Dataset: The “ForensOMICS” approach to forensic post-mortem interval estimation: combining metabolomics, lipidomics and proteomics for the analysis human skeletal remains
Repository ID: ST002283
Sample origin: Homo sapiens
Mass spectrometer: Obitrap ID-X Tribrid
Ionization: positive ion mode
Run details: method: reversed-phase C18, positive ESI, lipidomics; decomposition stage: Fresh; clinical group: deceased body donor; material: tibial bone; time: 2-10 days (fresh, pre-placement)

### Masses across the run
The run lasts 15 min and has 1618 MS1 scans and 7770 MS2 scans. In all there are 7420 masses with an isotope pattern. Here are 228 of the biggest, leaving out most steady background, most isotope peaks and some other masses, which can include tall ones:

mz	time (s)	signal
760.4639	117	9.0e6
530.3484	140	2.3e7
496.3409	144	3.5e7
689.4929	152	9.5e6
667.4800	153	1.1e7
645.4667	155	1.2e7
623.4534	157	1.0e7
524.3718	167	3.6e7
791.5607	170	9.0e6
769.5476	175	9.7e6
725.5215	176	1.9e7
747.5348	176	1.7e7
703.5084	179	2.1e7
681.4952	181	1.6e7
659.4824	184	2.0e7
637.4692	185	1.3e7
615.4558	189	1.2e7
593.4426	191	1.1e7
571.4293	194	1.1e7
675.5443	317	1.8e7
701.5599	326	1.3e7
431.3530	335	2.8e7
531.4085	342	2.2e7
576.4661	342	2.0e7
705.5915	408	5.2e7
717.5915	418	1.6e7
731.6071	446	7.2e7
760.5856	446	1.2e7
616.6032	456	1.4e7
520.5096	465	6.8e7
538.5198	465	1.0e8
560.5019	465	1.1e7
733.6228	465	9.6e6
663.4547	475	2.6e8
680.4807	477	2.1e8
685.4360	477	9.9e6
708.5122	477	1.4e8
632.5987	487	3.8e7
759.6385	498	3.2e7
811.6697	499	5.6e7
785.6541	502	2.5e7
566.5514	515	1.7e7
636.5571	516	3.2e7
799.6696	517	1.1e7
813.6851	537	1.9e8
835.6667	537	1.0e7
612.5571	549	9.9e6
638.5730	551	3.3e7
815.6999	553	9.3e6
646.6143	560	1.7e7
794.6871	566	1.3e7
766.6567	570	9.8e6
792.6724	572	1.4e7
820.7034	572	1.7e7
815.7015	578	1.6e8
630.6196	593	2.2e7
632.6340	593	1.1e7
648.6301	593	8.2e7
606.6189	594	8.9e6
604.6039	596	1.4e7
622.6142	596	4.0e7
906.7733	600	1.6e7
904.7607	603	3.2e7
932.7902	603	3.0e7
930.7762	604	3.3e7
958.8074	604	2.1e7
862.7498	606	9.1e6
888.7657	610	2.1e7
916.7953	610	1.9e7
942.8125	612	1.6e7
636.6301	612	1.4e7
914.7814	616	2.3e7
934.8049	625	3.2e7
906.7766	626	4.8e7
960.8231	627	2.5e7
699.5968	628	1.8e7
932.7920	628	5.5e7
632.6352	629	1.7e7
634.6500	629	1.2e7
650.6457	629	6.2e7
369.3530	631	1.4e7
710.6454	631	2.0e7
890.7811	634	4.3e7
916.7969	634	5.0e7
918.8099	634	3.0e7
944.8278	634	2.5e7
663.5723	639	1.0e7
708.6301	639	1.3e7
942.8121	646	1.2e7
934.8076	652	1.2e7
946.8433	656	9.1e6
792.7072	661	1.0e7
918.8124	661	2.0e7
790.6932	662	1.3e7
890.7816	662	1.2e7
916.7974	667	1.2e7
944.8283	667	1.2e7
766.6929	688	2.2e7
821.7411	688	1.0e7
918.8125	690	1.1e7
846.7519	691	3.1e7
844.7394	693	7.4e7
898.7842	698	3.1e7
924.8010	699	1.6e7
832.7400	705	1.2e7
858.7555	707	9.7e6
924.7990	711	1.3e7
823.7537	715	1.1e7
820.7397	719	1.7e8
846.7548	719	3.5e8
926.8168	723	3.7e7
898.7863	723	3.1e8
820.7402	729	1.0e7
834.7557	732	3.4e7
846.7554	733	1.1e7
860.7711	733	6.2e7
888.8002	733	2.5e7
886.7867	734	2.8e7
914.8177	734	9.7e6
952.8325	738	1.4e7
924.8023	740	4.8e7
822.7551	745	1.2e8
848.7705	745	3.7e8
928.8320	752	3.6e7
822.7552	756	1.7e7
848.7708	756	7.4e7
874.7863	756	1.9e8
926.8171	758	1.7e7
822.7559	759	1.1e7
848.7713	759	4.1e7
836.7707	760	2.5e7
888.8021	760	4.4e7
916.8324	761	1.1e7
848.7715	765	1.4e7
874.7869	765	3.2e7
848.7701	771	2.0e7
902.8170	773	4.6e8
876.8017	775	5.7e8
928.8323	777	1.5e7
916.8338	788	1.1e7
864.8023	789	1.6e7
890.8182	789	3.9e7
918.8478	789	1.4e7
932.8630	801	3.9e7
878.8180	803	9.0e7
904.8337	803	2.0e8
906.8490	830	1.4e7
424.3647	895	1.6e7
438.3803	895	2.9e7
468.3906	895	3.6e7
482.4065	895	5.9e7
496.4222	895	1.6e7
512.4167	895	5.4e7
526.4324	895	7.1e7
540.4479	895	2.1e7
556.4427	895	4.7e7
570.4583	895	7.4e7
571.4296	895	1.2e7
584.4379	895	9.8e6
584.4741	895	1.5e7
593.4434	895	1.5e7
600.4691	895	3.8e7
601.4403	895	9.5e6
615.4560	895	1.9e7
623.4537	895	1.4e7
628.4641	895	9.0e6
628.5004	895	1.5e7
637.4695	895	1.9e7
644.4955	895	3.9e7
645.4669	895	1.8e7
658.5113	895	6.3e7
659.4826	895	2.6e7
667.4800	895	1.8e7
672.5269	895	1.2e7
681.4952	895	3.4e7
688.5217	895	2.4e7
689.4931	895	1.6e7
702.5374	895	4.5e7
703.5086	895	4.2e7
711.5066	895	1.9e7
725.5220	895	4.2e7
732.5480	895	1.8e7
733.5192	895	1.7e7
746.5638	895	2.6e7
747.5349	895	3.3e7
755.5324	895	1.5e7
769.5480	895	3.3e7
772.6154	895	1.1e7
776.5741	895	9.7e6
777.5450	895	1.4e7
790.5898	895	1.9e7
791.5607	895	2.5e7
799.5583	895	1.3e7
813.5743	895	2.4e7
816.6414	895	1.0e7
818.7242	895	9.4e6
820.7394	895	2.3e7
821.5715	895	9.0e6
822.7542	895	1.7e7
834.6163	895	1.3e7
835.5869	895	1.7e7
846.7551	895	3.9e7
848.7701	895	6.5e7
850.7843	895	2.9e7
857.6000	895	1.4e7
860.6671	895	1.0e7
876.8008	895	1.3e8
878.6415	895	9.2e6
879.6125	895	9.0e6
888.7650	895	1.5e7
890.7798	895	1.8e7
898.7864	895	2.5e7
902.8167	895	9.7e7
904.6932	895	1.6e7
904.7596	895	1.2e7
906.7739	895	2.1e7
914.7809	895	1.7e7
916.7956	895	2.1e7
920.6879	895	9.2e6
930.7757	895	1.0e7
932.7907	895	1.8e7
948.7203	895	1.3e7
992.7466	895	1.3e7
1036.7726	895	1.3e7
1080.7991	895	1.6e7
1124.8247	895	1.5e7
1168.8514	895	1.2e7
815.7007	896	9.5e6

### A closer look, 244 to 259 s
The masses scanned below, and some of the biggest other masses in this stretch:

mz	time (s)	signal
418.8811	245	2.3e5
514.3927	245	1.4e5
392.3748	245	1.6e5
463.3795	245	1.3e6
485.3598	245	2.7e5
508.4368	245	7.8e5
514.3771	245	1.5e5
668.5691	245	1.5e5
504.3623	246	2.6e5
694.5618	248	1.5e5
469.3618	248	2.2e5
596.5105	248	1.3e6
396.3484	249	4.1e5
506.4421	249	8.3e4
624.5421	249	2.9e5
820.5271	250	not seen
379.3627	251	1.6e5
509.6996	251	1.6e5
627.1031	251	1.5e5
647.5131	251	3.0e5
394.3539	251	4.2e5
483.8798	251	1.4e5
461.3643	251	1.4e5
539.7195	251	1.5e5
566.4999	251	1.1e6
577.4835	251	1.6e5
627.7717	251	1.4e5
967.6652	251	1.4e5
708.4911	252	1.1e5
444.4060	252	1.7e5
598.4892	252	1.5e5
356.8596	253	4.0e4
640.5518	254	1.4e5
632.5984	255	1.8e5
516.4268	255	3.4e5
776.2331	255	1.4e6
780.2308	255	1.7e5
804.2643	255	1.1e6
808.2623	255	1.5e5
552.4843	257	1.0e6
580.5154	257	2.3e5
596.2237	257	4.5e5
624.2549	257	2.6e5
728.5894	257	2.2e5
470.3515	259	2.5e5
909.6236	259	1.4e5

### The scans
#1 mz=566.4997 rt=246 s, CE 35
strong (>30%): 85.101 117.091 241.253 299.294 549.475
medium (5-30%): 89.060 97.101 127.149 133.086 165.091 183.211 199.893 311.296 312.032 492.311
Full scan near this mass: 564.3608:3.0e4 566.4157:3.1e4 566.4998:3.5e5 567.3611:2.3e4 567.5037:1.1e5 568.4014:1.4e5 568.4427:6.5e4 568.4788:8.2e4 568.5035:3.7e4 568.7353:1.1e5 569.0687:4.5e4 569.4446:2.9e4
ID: Likely formula C31H64O7 ([M+NH4]+, ion C31H68NO7+). Confidence 0.92. Likely class: Organooxygen compounds.
Peaks:
85.101 = C6H13+
97.101 = C7H13+
117.091 = C6H13O2+
127.149 = C9H19+
165.091 = C10H13O2+
183.211 = C13H27+
241.253 = C16H33O+
299.294 = C19H39O2+
Possible structures for C31H64O7 [M+NH4]+ (probability):
CCCCCCCCCCCCCOCC(C)OCC(C)OCC(C)OCC(C)OCC(C)OCC(C)O (in silico) (0.18)
none of these (0.82)

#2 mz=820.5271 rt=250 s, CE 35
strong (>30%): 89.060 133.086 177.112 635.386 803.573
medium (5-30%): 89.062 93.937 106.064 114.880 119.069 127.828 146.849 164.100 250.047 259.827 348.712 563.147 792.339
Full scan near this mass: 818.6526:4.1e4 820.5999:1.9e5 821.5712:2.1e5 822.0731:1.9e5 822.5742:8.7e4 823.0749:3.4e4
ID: Low-mass fragments fit 89.060 C4H9O2+.

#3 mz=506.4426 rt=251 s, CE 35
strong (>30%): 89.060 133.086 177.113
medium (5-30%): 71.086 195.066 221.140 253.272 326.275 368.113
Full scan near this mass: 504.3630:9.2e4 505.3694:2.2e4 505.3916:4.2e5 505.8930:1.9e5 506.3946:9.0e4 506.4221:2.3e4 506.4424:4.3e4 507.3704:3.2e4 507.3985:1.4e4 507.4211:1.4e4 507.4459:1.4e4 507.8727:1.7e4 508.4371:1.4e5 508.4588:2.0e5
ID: Low-mass fragments fit 89.060 C4H9O2+, 71.086 C5H11+. The spectrum may be mixed.

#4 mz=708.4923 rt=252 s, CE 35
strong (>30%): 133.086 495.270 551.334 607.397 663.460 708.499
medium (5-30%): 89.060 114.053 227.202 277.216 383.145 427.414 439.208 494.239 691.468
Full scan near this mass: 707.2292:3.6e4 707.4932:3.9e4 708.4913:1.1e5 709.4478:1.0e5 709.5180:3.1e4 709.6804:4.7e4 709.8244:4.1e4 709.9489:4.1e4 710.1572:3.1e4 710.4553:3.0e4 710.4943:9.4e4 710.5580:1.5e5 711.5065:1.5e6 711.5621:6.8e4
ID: Low-mass fragments fit 89.060 C4H9O2+.

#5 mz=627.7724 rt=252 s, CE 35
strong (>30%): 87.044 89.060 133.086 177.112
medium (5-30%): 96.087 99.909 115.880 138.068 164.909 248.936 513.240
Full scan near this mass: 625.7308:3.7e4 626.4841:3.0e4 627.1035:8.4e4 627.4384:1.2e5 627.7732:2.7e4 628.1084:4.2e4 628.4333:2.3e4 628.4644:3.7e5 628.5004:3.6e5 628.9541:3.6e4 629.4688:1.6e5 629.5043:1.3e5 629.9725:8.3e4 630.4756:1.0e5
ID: Low-mass fragments fit 89.060 C4H9O2+, 87.044 C4H7O2+. The spectrum may be mixed.

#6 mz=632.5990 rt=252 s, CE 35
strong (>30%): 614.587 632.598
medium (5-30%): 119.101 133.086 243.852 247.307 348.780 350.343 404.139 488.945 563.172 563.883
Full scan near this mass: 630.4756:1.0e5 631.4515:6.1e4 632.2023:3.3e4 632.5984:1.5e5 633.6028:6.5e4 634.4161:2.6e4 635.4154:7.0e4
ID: Best ion formula, uncertain: C41H78NO3+. Confidence 0.72.
Peaks:
614.587 = C41H76NO2+ (H2O lost)
632.598 = C41H78NO3+ precursor

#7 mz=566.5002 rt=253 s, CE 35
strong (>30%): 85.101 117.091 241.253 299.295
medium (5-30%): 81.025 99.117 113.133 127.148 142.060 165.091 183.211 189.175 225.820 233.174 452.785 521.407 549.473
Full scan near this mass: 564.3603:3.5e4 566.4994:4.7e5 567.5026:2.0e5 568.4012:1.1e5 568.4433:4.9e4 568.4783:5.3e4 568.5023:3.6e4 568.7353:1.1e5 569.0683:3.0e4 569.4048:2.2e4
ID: Likely formula C31H64O7 ([M+NH4]+, ion C31H68NO7+). Confidence 0.92. Likely class: Organooxygen compounds.
Peaks:
85.101 = C6H13+
99.117 = C7H15+
113.133 = C8H17+
117.091 = C6H13O2+
127.148 = C9H19+
165.091 = C10H13O2+
183.211 = C13H27+
233.174 = C12H25O4+
241.253 = C16H33O+
299.295 = C19H39O2+
549.473 = C31H65O7+ (NH3 lost)
Possible structures for C31H64O7 [M+NH4]+ (probability):
CCCCCCCCCCCCCOCC(C)OCC(C)OCC(C)OCC(C)OCC(C)OCC(C)O (in silico) (0.18)
none of these (0.82)

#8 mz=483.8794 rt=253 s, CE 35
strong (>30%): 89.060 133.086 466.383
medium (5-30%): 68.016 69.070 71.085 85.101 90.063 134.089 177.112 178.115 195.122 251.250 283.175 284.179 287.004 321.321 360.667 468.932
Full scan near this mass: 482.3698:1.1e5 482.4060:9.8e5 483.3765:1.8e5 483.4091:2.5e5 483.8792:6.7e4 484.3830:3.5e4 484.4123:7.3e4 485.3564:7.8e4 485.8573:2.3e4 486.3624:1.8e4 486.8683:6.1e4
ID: Low-mass fragments fit 89.060 C4H9O2+, 85.101 C6H13+, 71.085 C5H11+, 69.070 C5H9+. The spectrum may be mixed.

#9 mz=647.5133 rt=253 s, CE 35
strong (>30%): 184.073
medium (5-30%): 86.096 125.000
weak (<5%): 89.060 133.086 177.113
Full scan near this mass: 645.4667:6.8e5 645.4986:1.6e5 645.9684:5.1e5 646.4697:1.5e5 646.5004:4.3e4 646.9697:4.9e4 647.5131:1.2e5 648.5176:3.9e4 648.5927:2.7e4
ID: Fragments are those of a sphingomyelin. Mass fits SM 30:1;O2, C35H71N2O6P, as [M+H]+.
Peaks:
86.096 = C5H12N+
125.000 = C2H6O4P+
184.073 = C5H15NO4P+

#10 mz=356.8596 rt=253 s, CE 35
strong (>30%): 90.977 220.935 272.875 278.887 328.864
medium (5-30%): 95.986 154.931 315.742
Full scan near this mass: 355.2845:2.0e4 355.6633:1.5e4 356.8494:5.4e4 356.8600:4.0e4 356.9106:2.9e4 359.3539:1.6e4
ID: Likely inorganic or metal-containing ion. Confidence 0.65. The spectrum may be mixed.

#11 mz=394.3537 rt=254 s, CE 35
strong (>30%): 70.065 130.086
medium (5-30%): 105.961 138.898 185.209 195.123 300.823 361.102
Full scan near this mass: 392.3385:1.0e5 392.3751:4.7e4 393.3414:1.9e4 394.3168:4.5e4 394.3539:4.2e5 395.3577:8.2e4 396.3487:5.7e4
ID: Low-mass fragments fit 130.086 C6H12NO2+, 70.065 C4H8N+.

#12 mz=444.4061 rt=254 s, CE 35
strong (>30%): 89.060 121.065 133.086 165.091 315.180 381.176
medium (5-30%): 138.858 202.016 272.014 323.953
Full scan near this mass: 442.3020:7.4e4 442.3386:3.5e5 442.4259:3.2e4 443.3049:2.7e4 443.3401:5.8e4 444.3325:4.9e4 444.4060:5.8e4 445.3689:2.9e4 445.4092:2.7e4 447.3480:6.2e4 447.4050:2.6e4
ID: Low-mass fragments fit 121.065 C8H9O+, 89.060 C4H9O2+.

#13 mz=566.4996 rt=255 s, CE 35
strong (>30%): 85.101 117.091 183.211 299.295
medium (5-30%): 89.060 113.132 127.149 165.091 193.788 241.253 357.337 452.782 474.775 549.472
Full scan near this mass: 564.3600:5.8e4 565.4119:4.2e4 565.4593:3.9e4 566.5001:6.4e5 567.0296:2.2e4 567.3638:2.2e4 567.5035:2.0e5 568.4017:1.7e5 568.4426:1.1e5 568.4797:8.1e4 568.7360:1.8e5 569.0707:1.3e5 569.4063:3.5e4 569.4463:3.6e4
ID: Likely formula C31H64O7 ([M+NH4]+, ion C31H68NO7+). Confidence 0.92. Likely class: Organooxygen compounds.
Peaks:
85.101 = C6H13+
113.132 = C8H17+
117.091 = C6H13O2+
127.149 = C9H19+
165.091 = C10H13O2+
183.211 = C13H27+
241.253 = C16H33O+
299.295 = C19H39O2+
549.472 = C31H65O7+ (NH3 lost)
Possible structures for C31H64O7 [M+NH4]+ (probability):
CCCCCCCCCCCCCOCC(C)OCC(C)OCC(C)OCC(C)OCC(C)OCC(C)O (in silico) (0.18)
none of these (0.82)

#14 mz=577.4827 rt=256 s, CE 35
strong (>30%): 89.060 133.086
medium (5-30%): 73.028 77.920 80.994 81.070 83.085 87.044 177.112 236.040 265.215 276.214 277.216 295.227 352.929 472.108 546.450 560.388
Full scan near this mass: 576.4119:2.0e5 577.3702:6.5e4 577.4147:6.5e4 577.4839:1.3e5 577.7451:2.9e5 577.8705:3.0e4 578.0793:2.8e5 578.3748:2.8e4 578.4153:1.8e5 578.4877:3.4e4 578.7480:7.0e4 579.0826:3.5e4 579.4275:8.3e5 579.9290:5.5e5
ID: Low-mass fragments fit 89.060 C4H9O2+, 87.044 C4H7O2+, 83.085 C6H11+, 81.070 C6H9+, 73.028 C3H5O2+. The spectrum may be mixed.

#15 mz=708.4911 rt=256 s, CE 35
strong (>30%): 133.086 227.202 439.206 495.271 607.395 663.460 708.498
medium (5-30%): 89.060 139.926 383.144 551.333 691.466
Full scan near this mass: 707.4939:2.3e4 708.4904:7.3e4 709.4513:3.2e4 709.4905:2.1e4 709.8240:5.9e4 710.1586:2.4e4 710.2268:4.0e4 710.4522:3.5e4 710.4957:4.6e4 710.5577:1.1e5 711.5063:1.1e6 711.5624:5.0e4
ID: Low-mass fragments fit 89.060 C4H9O2+.

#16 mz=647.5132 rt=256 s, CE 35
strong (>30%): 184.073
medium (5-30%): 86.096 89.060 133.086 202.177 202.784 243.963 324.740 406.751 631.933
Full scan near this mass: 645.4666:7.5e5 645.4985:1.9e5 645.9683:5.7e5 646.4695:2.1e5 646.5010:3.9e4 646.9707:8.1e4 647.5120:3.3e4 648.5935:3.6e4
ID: Likely formula C35H71N2O6P ([M+H]+, ion C35H72N2O6P+). Confidence 0.93.
Peaks:
86.096 = C5H12N+
184.073 = C5H15NO4P+

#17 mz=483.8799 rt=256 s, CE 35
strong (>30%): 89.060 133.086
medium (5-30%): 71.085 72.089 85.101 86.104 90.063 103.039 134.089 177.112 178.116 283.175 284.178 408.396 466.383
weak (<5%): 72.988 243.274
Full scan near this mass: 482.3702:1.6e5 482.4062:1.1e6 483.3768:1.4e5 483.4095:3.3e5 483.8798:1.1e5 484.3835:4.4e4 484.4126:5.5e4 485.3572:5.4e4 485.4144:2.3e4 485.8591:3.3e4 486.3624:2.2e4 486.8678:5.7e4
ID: Low-mass fragments fit 103.039 C4H7O3+, 89.060 C4H9O2+, 85.101 C6H13+, 71.085 C5H11+. The spectrum may be mixed.

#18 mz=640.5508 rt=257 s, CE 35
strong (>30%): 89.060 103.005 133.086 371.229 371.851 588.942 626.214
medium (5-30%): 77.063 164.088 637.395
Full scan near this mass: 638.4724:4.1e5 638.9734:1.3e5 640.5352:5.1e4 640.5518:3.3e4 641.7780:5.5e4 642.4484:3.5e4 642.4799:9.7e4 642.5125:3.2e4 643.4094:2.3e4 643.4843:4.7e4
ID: Low-mass fragments fit 89.060 C4H9O2+. The spectrum may be mixed.

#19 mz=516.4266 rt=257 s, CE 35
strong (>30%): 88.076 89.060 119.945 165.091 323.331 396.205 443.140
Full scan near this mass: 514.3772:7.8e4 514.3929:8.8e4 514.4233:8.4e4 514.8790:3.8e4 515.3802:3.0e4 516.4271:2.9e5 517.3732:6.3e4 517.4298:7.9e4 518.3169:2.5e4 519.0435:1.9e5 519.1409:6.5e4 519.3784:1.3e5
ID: Best ion formula, uncertain: C29H58NO6+. Confidence 0.59.
Peaks:
88.076 = C4H10NO+
165.091 = C10H13O2+
323.331 = C22H43O+ (C7H15NO5 lost)

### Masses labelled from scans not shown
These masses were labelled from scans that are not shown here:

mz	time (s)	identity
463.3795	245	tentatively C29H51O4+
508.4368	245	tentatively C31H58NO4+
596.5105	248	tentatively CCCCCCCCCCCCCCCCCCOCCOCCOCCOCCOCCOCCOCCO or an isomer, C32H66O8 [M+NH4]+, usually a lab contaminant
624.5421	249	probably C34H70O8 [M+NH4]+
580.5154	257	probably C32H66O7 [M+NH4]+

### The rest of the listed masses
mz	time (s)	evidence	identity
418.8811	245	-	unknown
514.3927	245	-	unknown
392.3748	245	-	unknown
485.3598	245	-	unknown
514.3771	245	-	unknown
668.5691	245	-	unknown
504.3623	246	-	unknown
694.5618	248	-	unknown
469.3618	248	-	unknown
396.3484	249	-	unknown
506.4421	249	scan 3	unknown
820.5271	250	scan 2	unknown
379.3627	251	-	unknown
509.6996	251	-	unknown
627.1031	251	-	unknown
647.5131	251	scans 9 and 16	SM 30:1;O2, C35H71N2O6P [M+H]+
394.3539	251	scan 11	unknown
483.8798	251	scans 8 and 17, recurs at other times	unknown (perhaps background, or a peak's tail)
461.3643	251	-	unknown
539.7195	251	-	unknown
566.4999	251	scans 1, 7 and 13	probably C31H64O7 [M+NH4]+
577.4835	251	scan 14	unknown
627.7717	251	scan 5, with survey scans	probably an isotope peak of 627.1031
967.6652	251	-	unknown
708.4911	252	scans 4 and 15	unknown
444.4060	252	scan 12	unknown
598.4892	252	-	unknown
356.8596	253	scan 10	probably an inorganic or metal-containing ion
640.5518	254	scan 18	unknown
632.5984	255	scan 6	tentatively C41H78NO3+
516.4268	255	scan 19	tentatively C29H58NO6+
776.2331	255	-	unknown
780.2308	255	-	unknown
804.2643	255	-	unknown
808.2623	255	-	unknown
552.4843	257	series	likely a PEG-type polymer or detergent, one of a series with steps of C2H4O
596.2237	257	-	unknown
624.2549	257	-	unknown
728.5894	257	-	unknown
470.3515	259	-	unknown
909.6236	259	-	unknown